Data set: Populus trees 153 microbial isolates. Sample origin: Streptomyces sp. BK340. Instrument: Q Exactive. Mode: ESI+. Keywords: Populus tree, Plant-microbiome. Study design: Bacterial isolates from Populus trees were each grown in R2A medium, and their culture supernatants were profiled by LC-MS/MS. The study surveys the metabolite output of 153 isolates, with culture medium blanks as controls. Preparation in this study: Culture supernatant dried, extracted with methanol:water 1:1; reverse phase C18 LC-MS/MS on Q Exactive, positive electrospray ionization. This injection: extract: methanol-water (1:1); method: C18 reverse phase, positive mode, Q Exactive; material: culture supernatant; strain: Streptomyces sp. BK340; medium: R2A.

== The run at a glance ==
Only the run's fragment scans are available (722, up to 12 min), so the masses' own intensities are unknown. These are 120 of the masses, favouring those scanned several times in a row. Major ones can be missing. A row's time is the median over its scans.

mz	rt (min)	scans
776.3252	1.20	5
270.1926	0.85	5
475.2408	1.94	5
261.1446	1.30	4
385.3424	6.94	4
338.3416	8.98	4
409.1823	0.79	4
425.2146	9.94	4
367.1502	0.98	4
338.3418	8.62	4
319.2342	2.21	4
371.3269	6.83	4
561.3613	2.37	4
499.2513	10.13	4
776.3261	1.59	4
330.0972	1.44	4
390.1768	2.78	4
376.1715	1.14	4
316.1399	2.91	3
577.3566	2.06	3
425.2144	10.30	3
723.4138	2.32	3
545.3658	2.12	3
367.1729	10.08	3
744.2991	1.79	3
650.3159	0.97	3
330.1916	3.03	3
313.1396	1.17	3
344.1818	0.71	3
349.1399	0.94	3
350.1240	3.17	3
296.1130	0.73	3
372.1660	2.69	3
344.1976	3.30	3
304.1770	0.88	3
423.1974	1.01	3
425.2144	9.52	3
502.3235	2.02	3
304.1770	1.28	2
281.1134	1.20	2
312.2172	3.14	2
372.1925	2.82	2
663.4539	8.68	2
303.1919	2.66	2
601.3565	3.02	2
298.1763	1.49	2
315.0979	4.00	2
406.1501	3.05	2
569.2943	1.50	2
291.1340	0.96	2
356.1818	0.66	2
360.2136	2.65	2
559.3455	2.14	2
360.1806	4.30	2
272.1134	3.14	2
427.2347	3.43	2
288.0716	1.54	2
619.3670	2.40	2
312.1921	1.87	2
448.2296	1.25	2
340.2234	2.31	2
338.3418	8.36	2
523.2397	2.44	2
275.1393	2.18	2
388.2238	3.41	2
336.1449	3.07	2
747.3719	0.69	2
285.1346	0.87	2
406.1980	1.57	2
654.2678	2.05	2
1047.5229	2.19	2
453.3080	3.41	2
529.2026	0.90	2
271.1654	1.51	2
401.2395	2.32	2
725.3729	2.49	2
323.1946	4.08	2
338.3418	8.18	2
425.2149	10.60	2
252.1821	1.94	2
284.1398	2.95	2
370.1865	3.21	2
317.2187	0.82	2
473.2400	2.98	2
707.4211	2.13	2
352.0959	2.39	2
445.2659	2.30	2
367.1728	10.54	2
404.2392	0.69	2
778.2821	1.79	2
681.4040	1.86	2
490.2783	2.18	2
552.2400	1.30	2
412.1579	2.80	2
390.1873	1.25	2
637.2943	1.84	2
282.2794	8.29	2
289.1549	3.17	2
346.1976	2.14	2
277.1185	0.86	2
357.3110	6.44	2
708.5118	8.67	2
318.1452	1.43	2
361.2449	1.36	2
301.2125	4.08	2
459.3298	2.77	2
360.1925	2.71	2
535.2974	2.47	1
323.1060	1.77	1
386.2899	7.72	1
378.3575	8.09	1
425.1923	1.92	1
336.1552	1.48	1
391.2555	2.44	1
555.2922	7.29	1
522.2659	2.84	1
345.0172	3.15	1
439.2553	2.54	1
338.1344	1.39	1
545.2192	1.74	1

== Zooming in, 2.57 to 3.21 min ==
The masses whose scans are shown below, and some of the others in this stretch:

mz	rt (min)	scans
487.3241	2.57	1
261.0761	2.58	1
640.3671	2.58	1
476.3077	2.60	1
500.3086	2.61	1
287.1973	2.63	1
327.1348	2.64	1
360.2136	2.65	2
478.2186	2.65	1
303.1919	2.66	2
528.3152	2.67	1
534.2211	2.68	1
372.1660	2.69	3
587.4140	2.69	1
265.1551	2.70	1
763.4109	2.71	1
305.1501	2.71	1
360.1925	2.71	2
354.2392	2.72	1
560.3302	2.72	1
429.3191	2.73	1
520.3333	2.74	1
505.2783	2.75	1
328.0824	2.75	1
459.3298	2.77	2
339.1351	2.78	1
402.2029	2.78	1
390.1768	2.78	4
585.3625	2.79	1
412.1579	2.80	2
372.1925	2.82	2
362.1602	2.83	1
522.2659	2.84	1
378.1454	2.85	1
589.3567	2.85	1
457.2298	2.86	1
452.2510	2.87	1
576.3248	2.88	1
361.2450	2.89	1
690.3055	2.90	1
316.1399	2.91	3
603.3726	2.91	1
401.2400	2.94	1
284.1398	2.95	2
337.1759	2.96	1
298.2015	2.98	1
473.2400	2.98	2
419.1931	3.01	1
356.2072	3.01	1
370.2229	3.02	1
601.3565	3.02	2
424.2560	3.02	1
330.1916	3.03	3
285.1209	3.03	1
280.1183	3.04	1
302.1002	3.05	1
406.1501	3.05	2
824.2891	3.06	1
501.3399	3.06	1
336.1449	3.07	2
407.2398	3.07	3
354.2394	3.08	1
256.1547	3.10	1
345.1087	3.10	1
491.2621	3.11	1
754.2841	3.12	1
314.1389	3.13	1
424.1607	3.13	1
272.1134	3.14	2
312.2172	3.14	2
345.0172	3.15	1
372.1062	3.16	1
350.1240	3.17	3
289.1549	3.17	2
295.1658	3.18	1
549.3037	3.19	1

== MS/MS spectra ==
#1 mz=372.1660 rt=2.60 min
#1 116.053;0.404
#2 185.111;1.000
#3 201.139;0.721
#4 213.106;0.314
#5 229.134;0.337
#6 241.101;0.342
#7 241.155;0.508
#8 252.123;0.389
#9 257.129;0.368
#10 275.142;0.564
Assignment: Composition C17H26NO8+; not identified further. A better scan would help confirm this. Much of the strong signal is not assigned to this ion.

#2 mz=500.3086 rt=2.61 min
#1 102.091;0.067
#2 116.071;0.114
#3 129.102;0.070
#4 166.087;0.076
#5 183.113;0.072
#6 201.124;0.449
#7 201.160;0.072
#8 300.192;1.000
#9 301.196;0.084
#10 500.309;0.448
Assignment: Likely formula C23H41N5O7 ([M+H]+, ion C23H42N5O7+). Estimated probability 0.93. Class: Macrolactams.
Fragment ions:
- 102.091 = C5H12NO+
- 116.071 = C5H10NO2+
- 129.102 = C6H13N2O+
- 166.087 = C9H12NO2+
- 183.113 = C9H15N2O2+
- 201.160 = C10H21N2O2+
- 300.192 = C14H26N3O4+
- 500.309 = C23H42N5O7+ (precursor)

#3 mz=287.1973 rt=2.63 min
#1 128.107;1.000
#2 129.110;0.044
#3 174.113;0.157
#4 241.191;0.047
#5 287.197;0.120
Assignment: Likely formula C14H26N2O4 ([M+H]+, ion C14H27N2O4+). Estimated probability 0.98. Class: Carboxylic acids and derivatives.
Fragment ions:
- 128.107 = C7H14NO+
- 174.113 = C8H16NO3+
- 241.191 = C13H25N2O2+ (loss of CH2O2)
- 287.197 = C14H27N2O4+ (precursor)

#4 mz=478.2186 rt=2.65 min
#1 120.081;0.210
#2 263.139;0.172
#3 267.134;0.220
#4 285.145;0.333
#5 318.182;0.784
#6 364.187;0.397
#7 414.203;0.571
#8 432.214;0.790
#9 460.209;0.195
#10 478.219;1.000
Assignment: Likely formula C23H31N3O8 ([M+H]+, ion C23H32N3O8+). Estimated probability 0.94. Class: Carboxylic acids and derivatives.
Fragment ions:
- 120.081 = C8H10N+
- 263.139 = C14H19N2O3+
- 267.134 = C13H19N2O4+
- 285.145 = C13H21N2O5+
- 318.182 = C17H24N3O3+
- 364.187 = C18H26N3O5+
- 414.203 = C22H28N3O5+ (loss of CH2O2 + H2O)
- 432.214 = C22H30N3O6+ (loss of CH2O2)
- 460.209 = C23H30N3O7+ (loss of H2O)
- 478.219 = C23H32N3O8+ (precursor)

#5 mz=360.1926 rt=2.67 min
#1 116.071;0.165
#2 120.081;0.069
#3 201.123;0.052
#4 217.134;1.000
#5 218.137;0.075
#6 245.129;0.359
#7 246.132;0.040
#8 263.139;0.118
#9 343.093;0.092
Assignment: Likely Pro-Phe-Pro, O=C(NC(Cc1ccccc1)C(=O)N1CCCC1C(=O)O)C1CCCN1 or a close isomer (C19H25N3O4, [M+H]+). Estimated probability 0.73. Class: Polypeptides.
Fragment ions:
- 116.071 = C5H10NO2+
- 120.081 = C8H10N+
- 217.134 = C13H17N2O+
- 245.129 = C14H17N2O2+
- 263.139 = C14H19N2O3+ (loss of C5H7NO)

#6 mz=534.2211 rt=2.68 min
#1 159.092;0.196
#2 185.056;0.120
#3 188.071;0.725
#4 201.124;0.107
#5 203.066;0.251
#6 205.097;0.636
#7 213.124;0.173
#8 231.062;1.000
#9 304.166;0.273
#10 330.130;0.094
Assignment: Likely formula C24H31N5O9 ([M+H]+, ion C24H32N5O9+). Estimated probability 1.00.
Fragment ions:
- 159.092 = C10H11N2+
- 185.056 = C7H9N2O4+
- 188.071 = C11H10NO2+
- 203.066 = C7H11N2O5+
- 205.097 = C11H13N2O2+
- 213.124 = C10H17N2O3+
- 231.062 = C8H11N2O6+
- 304.166 = C16H22N3O3+
- 330.130 = C13H20N3O7+

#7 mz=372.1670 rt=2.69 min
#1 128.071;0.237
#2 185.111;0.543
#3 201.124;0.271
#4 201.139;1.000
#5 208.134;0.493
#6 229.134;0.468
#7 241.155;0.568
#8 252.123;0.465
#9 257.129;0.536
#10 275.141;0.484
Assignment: Tentative composition C17H26NO8+. A better scan would help confirm this. Much of the strong signal is not assigned to this ion.

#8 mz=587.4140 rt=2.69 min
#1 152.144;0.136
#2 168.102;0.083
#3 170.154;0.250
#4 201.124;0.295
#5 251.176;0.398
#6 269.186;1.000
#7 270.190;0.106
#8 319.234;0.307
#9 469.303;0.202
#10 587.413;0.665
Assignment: Tentative composition C28H55N6O7+. Estimated probability 0.58.
Fragment ions:
- 152.144 = C10H18N+
- 168.102 = C9H14NO2+
- 170.154 = C10H20NO+
- 251.176 = C14H23N2O2+
- 269.186 = C14H25N2O3+
- 319.234 = C14H31N4O4+
- 469.303 = C23H41N4O6+
- 587.413 = C28H55N6O7+ (precursor)

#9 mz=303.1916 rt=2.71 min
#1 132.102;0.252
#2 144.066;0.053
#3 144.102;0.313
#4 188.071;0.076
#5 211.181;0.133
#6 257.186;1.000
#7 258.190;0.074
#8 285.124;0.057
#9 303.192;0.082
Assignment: Likely formula C14H26N2O5 ([M+H]+, ion C14H27N2O5+). Estimated probability 0.98. Class: Carboxylic acids and derivatives.
Fragment ions:
- 132.102 = C6H14NO2+
- 144.066 = C6H10NO3+
- 144.102 = C7H14NO2+
- 211.181 = C12H23N2O+ (loss of C2H4O4)
- 257.186 = C13H25N2O3+ (loss of CH2O2)
- 303.192 = C14H27N2O5+ (precursor)

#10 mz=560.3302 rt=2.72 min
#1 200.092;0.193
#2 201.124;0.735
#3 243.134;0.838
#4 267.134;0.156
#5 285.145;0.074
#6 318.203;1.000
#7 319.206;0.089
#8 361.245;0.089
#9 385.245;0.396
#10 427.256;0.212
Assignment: Likely formula C25H45N5O9 ([M+H]+, ion C25H46N5O9+). Estimated probability 0.99.
Structure candidates for C25H45N5O9 [M+H]+, most likely first:
- CC(=O)N(O)CCCCCNC(=O)CCC(=O)N(O)CCCCCNC(=O)CCC(=O)N(O)CCCCC=O (in silico) (0.06)
- CC(=O)N(O)CCCCCNC(=O)CCC(=O)N(O)CCCCCNC(=O)CCC(=O)NC(C(=O)O)C(C)C (in silico) (0.03)
- CC(=O)NCCCCCN(O)C(=O)CCC(=O)NCCCCCN(O)C(=O)CCC(=O)NC(C(=O)O)C(C)C (in silico) (0.03)
- something else (0.88)
Fragment ions:
- 200.092 = C9H14NO4+
- 243.134 = C11H19N2O4+
- 267.134 = C13H19N2O4+
- 285.145 = C13H21N2O5+
- 318.203 = C14H28N3O5+
- 361.245 = C16H33N4O5+
- 427.256 = C20H35N4O6+

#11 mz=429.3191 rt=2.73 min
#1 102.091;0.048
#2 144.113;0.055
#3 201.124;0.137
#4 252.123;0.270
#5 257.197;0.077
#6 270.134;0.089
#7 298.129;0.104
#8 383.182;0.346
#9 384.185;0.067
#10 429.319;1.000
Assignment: By mass alone: 144.113 C6H14N3O+, 102.091 C5H12NO+.

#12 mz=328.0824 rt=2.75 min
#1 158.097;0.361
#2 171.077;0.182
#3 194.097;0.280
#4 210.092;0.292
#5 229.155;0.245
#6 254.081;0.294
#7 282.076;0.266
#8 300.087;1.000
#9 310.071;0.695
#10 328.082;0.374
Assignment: Likely formula C17H13NO6 ([M+H]+, ion C17H14NO6+). Estimated probability 0.87.
Fragment ions:
- 194.097 = C14H12N+
- 210.092 = C14H12NO+
- 254.081 = C15H12NO3+ (loss of C2H2O3)
- 282.076 = C16H12NO4+ (loss of CH2O2)
- 300.087 = C16H14NO5+ (loss of CO)
- 310.071 = C17H12NO5+ (loss of H2O)
- 328.082 = C17H14NO6+ (precursor)

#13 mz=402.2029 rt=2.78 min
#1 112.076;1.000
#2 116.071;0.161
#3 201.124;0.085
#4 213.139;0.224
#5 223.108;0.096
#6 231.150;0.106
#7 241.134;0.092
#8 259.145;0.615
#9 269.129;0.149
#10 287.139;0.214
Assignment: Likely formula C21H27N3O5 ([M+H]+, ion C21H28N3O5+). Estimated probability 0.93.
Fragment ions:
- 112.076 = C6H10NO+
- 116.071 = C5H10NO2+
- 213.139 = C14H17N2+
- 223.108 = C11H15N2O3+
- 231.150 = C14H19N2O+
- 241.134 = C15H17N2O+
- 259.145 = C15H19N2O2+
- 269.129 = C16H17N2O2+
- 287.139 = C16H19N2O3+

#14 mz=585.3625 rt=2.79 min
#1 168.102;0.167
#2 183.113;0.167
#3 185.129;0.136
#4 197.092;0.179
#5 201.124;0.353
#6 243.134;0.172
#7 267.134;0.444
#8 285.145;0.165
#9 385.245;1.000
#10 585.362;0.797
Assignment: Level 3: C27H48N6O8 | [M+H]+ | dehydroxynocardamine or isomer | O=C1CCC(=O)NCCCCCN(O)C(=O)CCC(=O)NCCCCCN(O)C(=O)CCC(=O)NCCCCCN1. Compound class: Macrolactams.
Fragment ions:
- 168.102 = C9H14NO2+
- 183.113 = C9H15N2O2+
- 185.129 = C9H17N2O2+
- 267.134 = C13H19N2O4+
- 285.145 = C13H21N2O5+
- 385.245 = C18H33N4O5+
- 585.362 = C27H49N6O8+ (precursor)

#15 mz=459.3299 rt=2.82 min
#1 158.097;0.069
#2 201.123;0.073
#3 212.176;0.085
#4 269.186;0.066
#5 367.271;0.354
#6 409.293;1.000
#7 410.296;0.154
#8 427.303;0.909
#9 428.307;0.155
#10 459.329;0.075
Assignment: Neutral losses: CH4O to 427.303. By mass alone: 158.097 C11H12N+.

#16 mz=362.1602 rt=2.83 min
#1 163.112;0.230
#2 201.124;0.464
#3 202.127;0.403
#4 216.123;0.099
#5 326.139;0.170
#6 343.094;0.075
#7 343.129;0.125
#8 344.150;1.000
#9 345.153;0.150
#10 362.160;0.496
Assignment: Likely formula C19H23NO6 ([M+H]+, ion C19H24NO6+). Estimated probability 0.76.
Fragment ions:
- 163.112 = C11H15O+
- 216.123 = C10H18NO4+
- 326.139 = C19H20NO4+ (loss of 2 H2O)
- 344.150 = C19H22NO5+ (loss of H2O)
- 362.160 = C19H24NO6+ (precursor)

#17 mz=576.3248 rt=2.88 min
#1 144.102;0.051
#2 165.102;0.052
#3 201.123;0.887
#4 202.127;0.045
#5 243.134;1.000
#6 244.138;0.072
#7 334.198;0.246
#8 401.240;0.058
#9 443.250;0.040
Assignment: [M+H]+, C25H45N5O10, C(CCC(=O)O)CN(O)C(=O)CCC(O)=NCCCCCN(O)C(=O)CCC(O)=NCCCCCN(O)C(C)=O, MFO-1 [level 2]. Compound class: Lipids and lipid-like molecules / Fatty Acyls.
Fragment ions:
- 144.102 = C7H14NO2+ (*CCCCCN(O)C(C)=O)
- 165.102 = C9H13N2O+
- 243.134 = C11H19N2O4+ (*C(=O)CCC(O)=NCCCCCN(O)C(C)=O)
- 334.198 = C14H28N3O6+ (*N(O)CCCCCN=C(O)CCC(=O)N(O)CCCCC(=O)O)
- 443.250 = C20H35N4O7+

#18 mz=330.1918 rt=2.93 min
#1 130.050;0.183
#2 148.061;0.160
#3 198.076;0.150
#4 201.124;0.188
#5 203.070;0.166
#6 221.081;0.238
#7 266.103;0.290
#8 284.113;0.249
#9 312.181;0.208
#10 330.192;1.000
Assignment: Composition C16H28NO6+; not identified further. A better scan would help confirm this.

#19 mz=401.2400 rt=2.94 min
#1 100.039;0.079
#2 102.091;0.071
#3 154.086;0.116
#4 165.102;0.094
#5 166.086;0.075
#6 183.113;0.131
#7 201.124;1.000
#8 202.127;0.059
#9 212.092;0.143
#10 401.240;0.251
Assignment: C18H32N4O6, [M+H]+: Bisucaberin or an isomer (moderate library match). O=C1CCC(=O)N(O)CCCCCNC(=O)CCC(=O)N(O)CCCCCN1. Compound class: Phenylpropanoids and polyketides / Macrolactams.
Fragment ions:
- 100.039 = C4H6NO2+
- 154.086 = C8H12NO2+
- 165.102 = C9H13N2O+
- 166.086 = C9H12NO2+
- 183.113 = C9H15N2O2+
- 401.240 = C18H33N4O6+ (precursor)

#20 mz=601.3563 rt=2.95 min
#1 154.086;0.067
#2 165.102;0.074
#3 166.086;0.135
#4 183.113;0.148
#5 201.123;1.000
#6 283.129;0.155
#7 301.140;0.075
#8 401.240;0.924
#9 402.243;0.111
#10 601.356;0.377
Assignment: [M+H]+ of deferrioxamine E (C27H48N6O9); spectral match. O=C1CCC(=O)N(O)CCCCCNC(=O)CCC(=O)N(O)CCCCCNC(=O)CCC(=O)N(O)CCCCCN1. Compound class: Phenylpropanoids and polyketides / Macrolactams.
Fragment ions:
- 154.086 = C8H12NO2+
- 165.102 = C9H13N2O+
- 166.086 = C9H12NO2+
- 183.113 = C9H15N2O2+
- 283.129 = C13H19N2O5+
- 301.140 = C13H21N2O6+
- 401.240 = C18H33N4O6+
- 601.356 = C27H49N6O9+ (precursor)

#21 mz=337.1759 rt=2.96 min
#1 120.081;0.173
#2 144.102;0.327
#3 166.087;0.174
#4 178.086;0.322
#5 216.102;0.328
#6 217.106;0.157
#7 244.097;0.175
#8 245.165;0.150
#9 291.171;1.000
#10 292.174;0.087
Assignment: Likely formula C17H24N2O5 ([M+H]+, ion C17H25N2O5+). Estimated probability 0.97. Class: Carboxylic acids and derivatives.
Fragment ions:
- 120.081 = C8H10N+
- 144.102 = C7H14NO2+
- 166.087 = C9H12NO2+
- 178.086 = C10H12NO2+
- 216.102 = C13H14NO2+
- 244.097 = C14H14NO3+
- 245.165 = C15H21N2O+ (loss of C2H4O4)
- 291.171 = C16H23N2O3+ (loss of CH2O2)

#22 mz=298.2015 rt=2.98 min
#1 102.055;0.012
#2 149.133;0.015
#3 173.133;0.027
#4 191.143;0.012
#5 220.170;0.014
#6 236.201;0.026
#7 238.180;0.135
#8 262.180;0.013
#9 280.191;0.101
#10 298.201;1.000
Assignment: Likely formula C16H27NO4 ([M+H]+, ion C16H28NO4+). Estimated probability 0.95.
Structure candidates for C16H27NO4 [M+H]+, most likely first:
- COCC(=O)NCC1C=C(C)C(CC(=O)O)CC1C(C)C (0.43)
- something else (0.57)
Fragment ions:
- 102.055 = C4H8NO2+
- 149.133 = C11H17+
- 173.133 = C13H17+
- 191.143 = C13H19O+
- 220.170 = C14H22NO+ (loss of C2H6O3)
- 236.201 = C15H26NO+ (loss of CH2O3)
- 238.180 = C14H24NO2+ (loss of C2H4O2)
- 262.180 = C16H24NO2+ (loss of 2 H2O)
- 280.191 = C16H26NO3+ (loss of H2O)
- 298.201 = C16H28NO4+ (precursor)

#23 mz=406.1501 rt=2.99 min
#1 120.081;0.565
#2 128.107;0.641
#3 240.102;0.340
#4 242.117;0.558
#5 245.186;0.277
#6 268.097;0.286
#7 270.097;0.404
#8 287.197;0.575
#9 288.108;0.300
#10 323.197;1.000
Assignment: Tentative composition C20H24NO8+. Estimated probability 0.89. Class: Carboxylic acids and derivatives. A better scan would help confirm this.
Fragment ions:
- 120.081 = C8H10N+
- 128.107 = C7H14NO+
- 240.102 = C15H14NO2+
- 242.117 = C15H16NO2+
- 268.097 = C16H14NO3+
- 270.097 = C12H16NO6+
- 288.108 = C12H18NO7+

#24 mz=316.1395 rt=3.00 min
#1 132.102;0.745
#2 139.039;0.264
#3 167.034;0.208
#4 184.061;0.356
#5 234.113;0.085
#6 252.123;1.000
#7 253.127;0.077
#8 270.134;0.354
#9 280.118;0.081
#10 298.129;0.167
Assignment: Likely formula C14H21NO7 ([M+H]+, ion C14H22NO7+). Estimated probability 0.90. Class: Carboxylic acids and derivatives.
Fragment ions:
- 132.102 = C6H14NO2+
- 139.039 = C7H7O3+
- 167.034 = C8H7O4+
- 184.061 = C8H10NO4+
- 234.113 = C13H16NO3+
- 252.123 = C13H18NO4+ (loss of CH2O2 + H2O)
- 270.134 = C13H20NO5+ (loss of CH2O2)
- 280.118 = C14H18NO5+ (loss of 2 H2O)
- 298.129 = C14H20NO6+ (loss of H2O)

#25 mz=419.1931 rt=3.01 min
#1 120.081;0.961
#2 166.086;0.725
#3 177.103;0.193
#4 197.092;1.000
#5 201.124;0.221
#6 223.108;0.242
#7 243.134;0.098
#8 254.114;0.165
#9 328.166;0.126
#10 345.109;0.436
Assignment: Likely formula C20H26N4O6 ([M+H]+, ion C20H27N4O6+). Estimated probability 0.91.
Fragment ions:
- 120.081 = C8H10N+
- 166.086 = C9H12NO2+
- 177.103 = C10H13N2O+
- 197.092 = C9H13N2O3+
- 223.108 = C11H15N2O3+
- 243.134 = C11H19N2O4+
- 254.114 = C11H16N3O4+
- 328.166 = C18H22N3O3+ (loss of C2H5NO3)
- 345.109 = C17H17N2O6+ (loss of C3H10N2)

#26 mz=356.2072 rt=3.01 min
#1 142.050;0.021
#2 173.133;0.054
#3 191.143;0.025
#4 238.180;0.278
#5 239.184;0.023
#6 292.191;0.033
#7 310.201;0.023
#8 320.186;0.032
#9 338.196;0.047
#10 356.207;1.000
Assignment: Composition C18H30NO6+; not identified further. Estimated probability 0.99.
Fragment ions:
- 142.050 = C6H8NO3+
- 173.133 = C13H17+
- 191.143 = C13H19O+
- 238.180 = C14H24NO2+
- 292.191 = C17H26NO3+ (loss of CH2O2 + H2O)
- 310.201 = C17H28NO4+ (loss of CH2O2)
- 320.186 = C18H26NO4+ (loss of 2 H2O)
- 338.196 = C18H28NO5+ (loss of H2O)
- 356.207 = C18H30NO6+ (precursor)

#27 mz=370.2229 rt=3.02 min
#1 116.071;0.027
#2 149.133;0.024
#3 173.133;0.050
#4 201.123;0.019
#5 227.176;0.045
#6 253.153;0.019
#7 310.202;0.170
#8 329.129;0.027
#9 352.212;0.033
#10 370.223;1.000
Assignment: Neutral losses: H2O to 352.212, C2H4O2 to 310.202. Candidate ion formulas, none certain: C19H32NO6+ 0.79. If C19H32NO6+: assigned product ions: 352.212 C19H30NO5+, 310.202 C17H28NO4+, 173.133 C13H17+, 149.133 C11H17+, 116.071 C5H10NO2+.

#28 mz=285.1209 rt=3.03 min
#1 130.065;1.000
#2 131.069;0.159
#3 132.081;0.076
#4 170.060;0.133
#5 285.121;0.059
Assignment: By mass alone: 132.081 C9H10N+, 130.065 C9H8N+. Candidate ion formulas, none certain: C14H18N2NaO3+ 0.11.

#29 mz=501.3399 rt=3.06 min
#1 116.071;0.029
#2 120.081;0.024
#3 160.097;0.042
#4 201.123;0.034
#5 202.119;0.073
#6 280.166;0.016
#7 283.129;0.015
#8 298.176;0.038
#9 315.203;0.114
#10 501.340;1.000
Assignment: Likely formula C23H44N6O6 ([M+H]+, ion C23H45N6O6+). Estimated probability 0.75.
Fragment ions:
- 116.071 = C5H10NO2+
- 120.081 = C8H10N+
- 160.097 = C7H14NO3+
- 202.119 = C8H16N3O3+
- 280.166 = C14H22N3O3+
- 283.129 = C13H19N2O5+
- 298.176 = C14H24N3O4+
- 315.203 = C14H27N4O4+
- 501.340 = C23H45N6O6+ (precursor)

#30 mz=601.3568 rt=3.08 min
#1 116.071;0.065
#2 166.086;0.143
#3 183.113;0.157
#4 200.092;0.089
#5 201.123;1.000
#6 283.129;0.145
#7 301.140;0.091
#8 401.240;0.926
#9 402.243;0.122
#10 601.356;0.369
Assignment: C27H48N6O9, seen as [M+H]+. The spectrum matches deferrioxamine E, O=C1CCC(=O)N(O)CCCCCNC(=O)CCC(=O)N(O)CCCCCNC(=O)CCC(=O)N(O)CCCCCN1 (MSI level 2). Compound class: Phenylpropanoids and polyketides > Macrolactams.
Fragment ions:
- 166.086 = C9H12NO2+
- 183.113 = C9H15N2O2+
- 283.129 = C13H19N2O5+
- 401.240 = C18H33N4O6+
- 601.356 = C27H49N6O9+ (precursor)

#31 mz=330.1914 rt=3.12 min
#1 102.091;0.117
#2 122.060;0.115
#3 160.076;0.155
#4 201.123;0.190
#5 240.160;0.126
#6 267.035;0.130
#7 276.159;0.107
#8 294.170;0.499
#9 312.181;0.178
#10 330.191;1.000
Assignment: Likely formula C16H27NO6 ([M+H]+, ion C16H28NO6+). Estimated probability 0.75.
Fragment ions:
- 102.091 = C5H12NO+
- 122.060 = C7H8NO+
- 160.076 = C10H10NO+
- 240.160 = C13H22NO3+ (loss of C3H6O3)
- 276.159 = C16H22NO3+ (loss of 3 H2O)
- 294.170 = C16H24NO4+ (loss of 2 H2O)
- 312.181 = C16H26NO5+ (loss of H2O)
- 330.191 = C16H28NO6+ (precursor)

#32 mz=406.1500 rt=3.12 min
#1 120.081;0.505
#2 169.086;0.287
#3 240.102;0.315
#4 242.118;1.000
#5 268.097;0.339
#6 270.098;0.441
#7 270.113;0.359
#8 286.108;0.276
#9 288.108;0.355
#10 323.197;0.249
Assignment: Composition C20H24NO8+; not identified further. Estimated probability 0.99. Class: Carboxylic acids and derivatives.
Fragment ions:
- 120.081 = C8H10N+
- 169.086 = C9H13O3+
- 240.102 = C15H14NO2+
- 242.118 = C15H16NO2+
- 268.097 = C16H14NO3+
- 270.098 = C12H16NO6+
- 270.113 = C16H16NO3+
- 286.108 = C16H16NO4+
- 288.108 = C12H18NO7+

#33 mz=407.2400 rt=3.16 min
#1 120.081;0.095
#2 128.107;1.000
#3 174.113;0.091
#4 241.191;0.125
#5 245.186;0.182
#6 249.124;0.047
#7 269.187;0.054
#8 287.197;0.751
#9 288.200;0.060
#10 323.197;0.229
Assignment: Likely formula C18H34N2O8 ([M+H]+, ion C18H35N2O8+). Estimated probability 0.87.
Fragment ions:
- 120.081 = C8H10N+
- 128.107 = C7H14NO+
- 174.113 = C8H16NO3+
- 241.191 = C13H25N2O2+
- 245.186 = C12H25N2O3+
- 269.187 = C14H25N2O3+
- 287.197 = C14H27N2O4+
- 323.197 = C17H27N2O4+

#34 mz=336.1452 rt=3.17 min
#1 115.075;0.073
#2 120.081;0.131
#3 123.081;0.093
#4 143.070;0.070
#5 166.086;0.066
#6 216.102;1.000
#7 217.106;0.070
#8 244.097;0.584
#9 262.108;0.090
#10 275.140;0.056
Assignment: Composition C17H22NO6+; not identified further. Estimated probability 0.97.
Fragment ions:
- 115.075 = C6H11O2+
- 120.081 = C8H10N+
- 123.081 = C8H11O+
- 143.070 = C7H11O3+
- 166.086 = C9H12NO2+
- 216.102 = C13H14NO2+
- 244.097 = C14H14NO3+ (loss of C3H8O3)
- 262.108 = C14H16NO4+ (loss of C3H6O2)

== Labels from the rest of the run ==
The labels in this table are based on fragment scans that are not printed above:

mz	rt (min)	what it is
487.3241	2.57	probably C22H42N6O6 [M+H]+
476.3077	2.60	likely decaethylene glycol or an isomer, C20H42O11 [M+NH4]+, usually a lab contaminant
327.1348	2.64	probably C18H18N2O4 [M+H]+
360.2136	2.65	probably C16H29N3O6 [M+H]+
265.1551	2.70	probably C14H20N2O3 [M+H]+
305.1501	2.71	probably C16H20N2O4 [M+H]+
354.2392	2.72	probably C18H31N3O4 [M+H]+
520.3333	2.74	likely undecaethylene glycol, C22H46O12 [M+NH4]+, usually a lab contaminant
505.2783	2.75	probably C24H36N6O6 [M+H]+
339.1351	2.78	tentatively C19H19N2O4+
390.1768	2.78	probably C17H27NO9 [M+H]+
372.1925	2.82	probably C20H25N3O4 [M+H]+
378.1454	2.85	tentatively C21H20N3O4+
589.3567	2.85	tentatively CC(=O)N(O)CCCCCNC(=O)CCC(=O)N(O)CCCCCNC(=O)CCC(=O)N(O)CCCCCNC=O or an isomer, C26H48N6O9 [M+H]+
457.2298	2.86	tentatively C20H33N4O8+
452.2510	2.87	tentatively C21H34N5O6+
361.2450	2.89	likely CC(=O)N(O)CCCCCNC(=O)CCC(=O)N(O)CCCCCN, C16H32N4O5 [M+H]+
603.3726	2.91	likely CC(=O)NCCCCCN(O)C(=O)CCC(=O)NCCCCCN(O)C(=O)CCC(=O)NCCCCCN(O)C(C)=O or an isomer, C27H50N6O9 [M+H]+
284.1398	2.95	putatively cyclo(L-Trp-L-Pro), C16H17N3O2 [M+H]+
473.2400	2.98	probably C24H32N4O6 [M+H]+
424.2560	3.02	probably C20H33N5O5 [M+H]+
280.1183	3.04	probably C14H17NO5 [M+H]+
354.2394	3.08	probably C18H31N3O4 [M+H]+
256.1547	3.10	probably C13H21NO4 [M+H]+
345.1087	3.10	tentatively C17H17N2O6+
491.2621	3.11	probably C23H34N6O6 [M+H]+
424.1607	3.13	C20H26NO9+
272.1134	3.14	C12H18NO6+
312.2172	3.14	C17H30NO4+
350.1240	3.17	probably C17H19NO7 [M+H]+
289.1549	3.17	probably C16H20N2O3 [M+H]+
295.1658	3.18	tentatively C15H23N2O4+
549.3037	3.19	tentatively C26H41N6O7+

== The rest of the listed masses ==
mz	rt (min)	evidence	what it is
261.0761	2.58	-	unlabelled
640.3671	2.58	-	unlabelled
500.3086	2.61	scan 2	probably C23H41N5O7 [M+H]+
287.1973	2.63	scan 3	probably C14H26N2O4 [M+H]+
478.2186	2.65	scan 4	probably C23H31N3O8 [M+H]+
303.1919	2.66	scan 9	probably C14H26N2O5 [M+H]+
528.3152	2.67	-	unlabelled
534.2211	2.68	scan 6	probably C24H31N5O9 [M+H]+
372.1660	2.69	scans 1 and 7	probably C17H26NO8+ (the spectrum may be mixed)
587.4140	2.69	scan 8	tentatively C28H55N6O7+
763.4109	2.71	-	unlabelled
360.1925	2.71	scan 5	likely Pro-Phe-Pro or an isomer, C19H25N3O4 [M+H]+
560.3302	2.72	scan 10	probably C25H45N5O9 [M+H]+
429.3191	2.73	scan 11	unlabelled
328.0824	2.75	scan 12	probably C17H13NO6 [M+H]+
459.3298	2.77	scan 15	unlabelled
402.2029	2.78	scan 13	probably C21H27N3O5 [M+H]+
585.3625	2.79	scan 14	tentatively dehydroxynocardamine or an isomer, C27H48N6O8 [M+H]+
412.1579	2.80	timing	probably [M+Na]+ of the molecule that gives 390.1768 (C17H27NO9)
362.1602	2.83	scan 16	probably C19H23NO6 [M+H]+
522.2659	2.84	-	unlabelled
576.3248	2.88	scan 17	putatively MFO-1, C25H45N5O10 [M+H]+
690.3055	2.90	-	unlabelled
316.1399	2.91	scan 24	probably C14H21NO7 [M+H]+
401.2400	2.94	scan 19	tentatively Bisucaberin or an isomer, C18H32N4O6 [M+H]+
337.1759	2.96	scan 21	probably C17H24N2O5 [M+H]+
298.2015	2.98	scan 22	probably C16H27NO4 [M+H]+
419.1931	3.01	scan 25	probably C20H26N4O6 [M+H]+
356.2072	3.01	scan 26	C18H30NO6+
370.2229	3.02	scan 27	unlabelled
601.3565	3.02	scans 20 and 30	putatively deferrioxamine E, C27H48N6O9 [M+H]+
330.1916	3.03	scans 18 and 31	probably C16H27NO6 [M+H]+
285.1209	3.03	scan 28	unlabelled
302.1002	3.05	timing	probably [M+Na]+ of the molecule that gives 280.1183 (C14H17NO5)
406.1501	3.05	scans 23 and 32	tentatively C20H24NO8+
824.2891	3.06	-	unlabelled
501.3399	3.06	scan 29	probably C23H44N6O6 [M+H]+
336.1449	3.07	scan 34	C17H22NO6+
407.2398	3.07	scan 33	probably C18H34N2O8 [M+H]+
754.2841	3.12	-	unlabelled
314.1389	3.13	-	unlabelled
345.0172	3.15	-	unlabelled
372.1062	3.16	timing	probably [M+Na]+ of the molecule that gives 350.1240 (C17H19NO7)

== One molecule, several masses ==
- At 2.78 min, 2 masses probably come from one molecule, C17H27NO9: 390.1768 [M+H]+ and 412.1579 [M+Na]+.
- At 3.04 min, 2 masses probably come from one molecule, C14H17NO5: 280.1183 [M+H]+ and 302.1002 [M+Na]+.
- At 3.17 min, 2 masses probably come from one molecule, C17H19NO7: 350.1240 [M+H]+ and 372.1062 [M+Na]+.